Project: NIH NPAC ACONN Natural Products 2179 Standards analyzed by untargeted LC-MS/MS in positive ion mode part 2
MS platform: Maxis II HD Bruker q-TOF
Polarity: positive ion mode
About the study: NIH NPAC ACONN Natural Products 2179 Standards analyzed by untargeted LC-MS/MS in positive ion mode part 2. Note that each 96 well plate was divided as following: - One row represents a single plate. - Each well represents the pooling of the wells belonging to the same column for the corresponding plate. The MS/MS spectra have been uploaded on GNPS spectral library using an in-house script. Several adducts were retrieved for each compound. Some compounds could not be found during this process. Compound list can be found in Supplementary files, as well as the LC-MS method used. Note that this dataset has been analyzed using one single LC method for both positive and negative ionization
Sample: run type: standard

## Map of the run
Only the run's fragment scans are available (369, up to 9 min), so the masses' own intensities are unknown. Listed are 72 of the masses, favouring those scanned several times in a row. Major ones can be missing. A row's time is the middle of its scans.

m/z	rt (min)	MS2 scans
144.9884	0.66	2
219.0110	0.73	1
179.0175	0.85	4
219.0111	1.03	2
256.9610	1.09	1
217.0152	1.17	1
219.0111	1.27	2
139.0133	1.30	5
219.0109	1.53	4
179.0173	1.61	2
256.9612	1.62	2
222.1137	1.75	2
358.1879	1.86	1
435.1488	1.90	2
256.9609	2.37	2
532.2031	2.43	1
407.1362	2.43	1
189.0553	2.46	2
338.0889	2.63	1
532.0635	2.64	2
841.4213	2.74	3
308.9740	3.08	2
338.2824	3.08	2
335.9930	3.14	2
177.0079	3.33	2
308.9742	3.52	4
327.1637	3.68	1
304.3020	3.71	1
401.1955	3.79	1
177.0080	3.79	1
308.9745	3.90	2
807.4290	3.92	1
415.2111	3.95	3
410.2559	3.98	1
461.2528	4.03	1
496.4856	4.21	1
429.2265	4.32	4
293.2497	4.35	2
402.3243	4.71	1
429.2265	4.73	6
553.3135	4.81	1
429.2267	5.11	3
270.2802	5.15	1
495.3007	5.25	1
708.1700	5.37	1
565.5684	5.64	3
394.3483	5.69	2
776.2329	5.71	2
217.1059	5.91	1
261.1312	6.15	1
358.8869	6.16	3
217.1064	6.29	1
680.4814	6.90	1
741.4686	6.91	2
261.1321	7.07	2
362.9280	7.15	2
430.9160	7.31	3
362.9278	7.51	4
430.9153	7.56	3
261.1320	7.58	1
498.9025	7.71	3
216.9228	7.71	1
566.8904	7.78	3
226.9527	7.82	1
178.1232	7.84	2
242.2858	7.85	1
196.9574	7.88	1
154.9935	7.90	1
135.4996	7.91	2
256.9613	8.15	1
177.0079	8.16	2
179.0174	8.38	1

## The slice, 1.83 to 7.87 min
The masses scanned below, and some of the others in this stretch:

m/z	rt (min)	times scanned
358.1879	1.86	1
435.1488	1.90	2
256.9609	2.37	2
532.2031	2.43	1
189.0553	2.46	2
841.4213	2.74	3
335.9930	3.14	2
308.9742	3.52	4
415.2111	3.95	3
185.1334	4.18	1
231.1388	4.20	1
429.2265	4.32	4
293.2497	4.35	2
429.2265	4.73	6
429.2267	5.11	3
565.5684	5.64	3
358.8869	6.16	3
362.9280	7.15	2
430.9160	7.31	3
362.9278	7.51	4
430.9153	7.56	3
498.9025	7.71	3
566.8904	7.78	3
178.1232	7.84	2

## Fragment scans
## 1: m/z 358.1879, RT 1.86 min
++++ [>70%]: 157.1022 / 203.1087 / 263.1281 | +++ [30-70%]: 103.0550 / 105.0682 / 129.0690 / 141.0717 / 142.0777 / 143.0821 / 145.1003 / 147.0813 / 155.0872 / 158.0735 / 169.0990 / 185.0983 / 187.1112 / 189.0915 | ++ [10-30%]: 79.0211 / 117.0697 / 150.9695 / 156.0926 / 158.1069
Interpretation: The ion is C17H28NO7+. Class: Prenol lipids.

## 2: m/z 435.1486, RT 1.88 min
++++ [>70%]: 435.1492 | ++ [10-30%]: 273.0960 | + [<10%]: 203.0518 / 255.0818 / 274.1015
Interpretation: Likely formula C16H28O12 ([M+Na]+, ion C16H28NaO12+).

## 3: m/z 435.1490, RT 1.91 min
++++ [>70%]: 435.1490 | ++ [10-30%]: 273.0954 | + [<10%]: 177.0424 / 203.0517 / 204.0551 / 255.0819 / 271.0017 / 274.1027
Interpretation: Likely formula C16H28O12 ([M+Na]+, ion C16H28NaO12+).

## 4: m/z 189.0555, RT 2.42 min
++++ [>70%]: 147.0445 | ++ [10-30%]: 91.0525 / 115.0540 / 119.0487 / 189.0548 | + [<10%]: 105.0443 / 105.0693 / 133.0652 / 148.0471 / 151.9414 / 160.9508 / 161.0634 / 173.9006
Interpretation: The ion is C11H9O3+.
Structure candidates for C11H8O3 [M+H]+, most likely first: 3,4-dihydrofuro[2,3-h]chromen-2-one, O=C1CCc2ccc3occc3c2O1: 0.25 | not listed: 0.75

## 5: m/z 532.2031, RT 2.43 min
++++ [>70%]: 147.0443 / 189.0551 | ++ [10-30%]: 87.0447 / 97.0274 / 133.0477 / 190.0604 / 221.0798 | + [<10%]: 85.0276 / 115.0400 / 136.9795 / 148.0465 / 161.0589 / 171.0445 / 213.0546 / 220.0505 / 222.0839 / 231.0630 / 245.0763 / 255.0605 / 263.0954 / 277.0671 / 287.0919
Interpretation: Likely formula C23H30O13 ([M+NH4]+, ion C23H34NO13+). Class: Organooxygen compounds.
Structure candidates for C23H30O13 [M+NH4]+, most likely first: COC(=O)CCc1cc2ccoc2cc1OC1OC(COC2OCC(O)(CO)C2O)C(O)C(O)C1O (in silico): 0.24 | not listed: 0.76

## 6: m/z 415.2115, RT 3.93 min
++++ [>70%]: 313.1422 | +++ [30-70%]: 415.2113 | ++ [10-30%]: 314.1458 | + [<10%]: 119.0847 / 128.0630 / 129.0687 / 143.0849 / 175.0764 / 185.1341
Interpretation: Likely formula C22H32O6 ([M+Na]+, ion C22H32NaO6+). Class: Prenol lipids.
Structure candidates for C22H32O6 [M+Na]+, most likely first: C=C1C(=O)OC2CC(C)=C(C(C)CCCOC(C)=O)C(OC(=O)C(C)CC)C12 (in silico): 0.06 | C=C1C(=O)OC2CC(C)=C(C(C)CCCOC(C)=O)C(OC(=O)CC(C)C)C12 (in silico): 0.05 | not listed: 0.89

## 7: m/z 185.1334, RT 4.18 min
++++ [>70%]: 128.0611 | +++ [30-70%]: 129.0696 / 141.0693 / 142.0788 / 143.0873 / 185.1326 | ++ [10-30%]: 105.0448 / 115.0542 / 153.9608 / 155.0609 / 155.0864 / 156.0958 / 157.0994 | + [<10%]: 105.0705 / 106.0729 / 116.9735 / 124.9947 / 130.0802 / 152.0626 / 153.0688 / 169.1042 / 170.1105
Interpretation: The ion is C14H17+.

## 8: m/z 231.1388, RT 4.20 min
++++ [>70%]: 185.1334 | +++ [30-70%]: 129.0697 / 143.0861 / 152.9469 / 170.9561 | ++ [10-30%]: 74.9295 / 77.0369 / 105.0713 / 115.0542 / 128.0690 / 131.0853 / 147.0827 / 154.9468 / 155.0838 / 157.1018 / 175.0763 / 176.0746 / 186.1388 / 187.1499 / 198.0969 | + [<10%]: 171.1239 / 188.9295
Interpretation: The ion is C15H19O2+.

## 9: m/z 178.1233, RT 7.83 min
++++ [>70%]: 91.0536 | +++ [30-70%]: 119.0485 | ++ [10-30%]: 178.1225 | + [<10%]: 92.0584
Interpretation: The ion is C11H16NO+.
Structure candidates for C11H16NO [M]+, most likely first: (2-formylphenyl)methyl-trimethylazanium, C[N+](C)(C)Cc1ccccc1C=O: 0.21 | (4-formylphenyl)methyl-trimethylazanium, C[N+](C)(C)Cc1ccc(C=O)cc1: 0.21 | trimethyl-(2-oxo-1-phenylethyl)azanium, C[N+](C)(C)C(C=O)c1ccccc1: 0.05 | trimethyl(phenacyl)azanium, C[N+](C)(C)CC(=O)c1ccccc1: 0.05 | not listed: 0.48

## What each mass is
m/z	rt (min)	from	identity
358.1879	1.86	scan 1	C17H28NO7+
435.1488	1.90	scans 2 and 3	probably C16H28O12 [M+Na]+
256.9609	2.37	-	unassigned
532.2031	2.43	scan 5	probably C23H30O13 [M+NH4]+
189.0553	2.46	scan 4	C11H9O3+
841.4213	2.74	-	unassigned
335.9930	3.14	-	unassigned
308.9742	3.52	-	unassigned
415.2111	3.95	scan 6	probably C22H32O6 [M+Na]+
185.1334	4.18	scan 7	C14H17+
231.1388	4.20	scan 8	C15H19O2+
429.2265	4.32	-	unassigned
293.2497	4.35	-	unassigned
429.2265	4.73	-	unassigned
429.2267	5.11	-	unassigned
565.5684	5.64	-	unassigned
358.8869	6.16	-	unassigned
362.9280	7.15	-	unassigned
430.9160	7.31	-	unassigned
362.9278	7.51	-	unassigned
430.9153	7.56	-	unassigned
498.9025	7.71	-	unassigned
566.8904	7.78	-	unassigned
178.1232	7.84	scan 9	C11H16NO+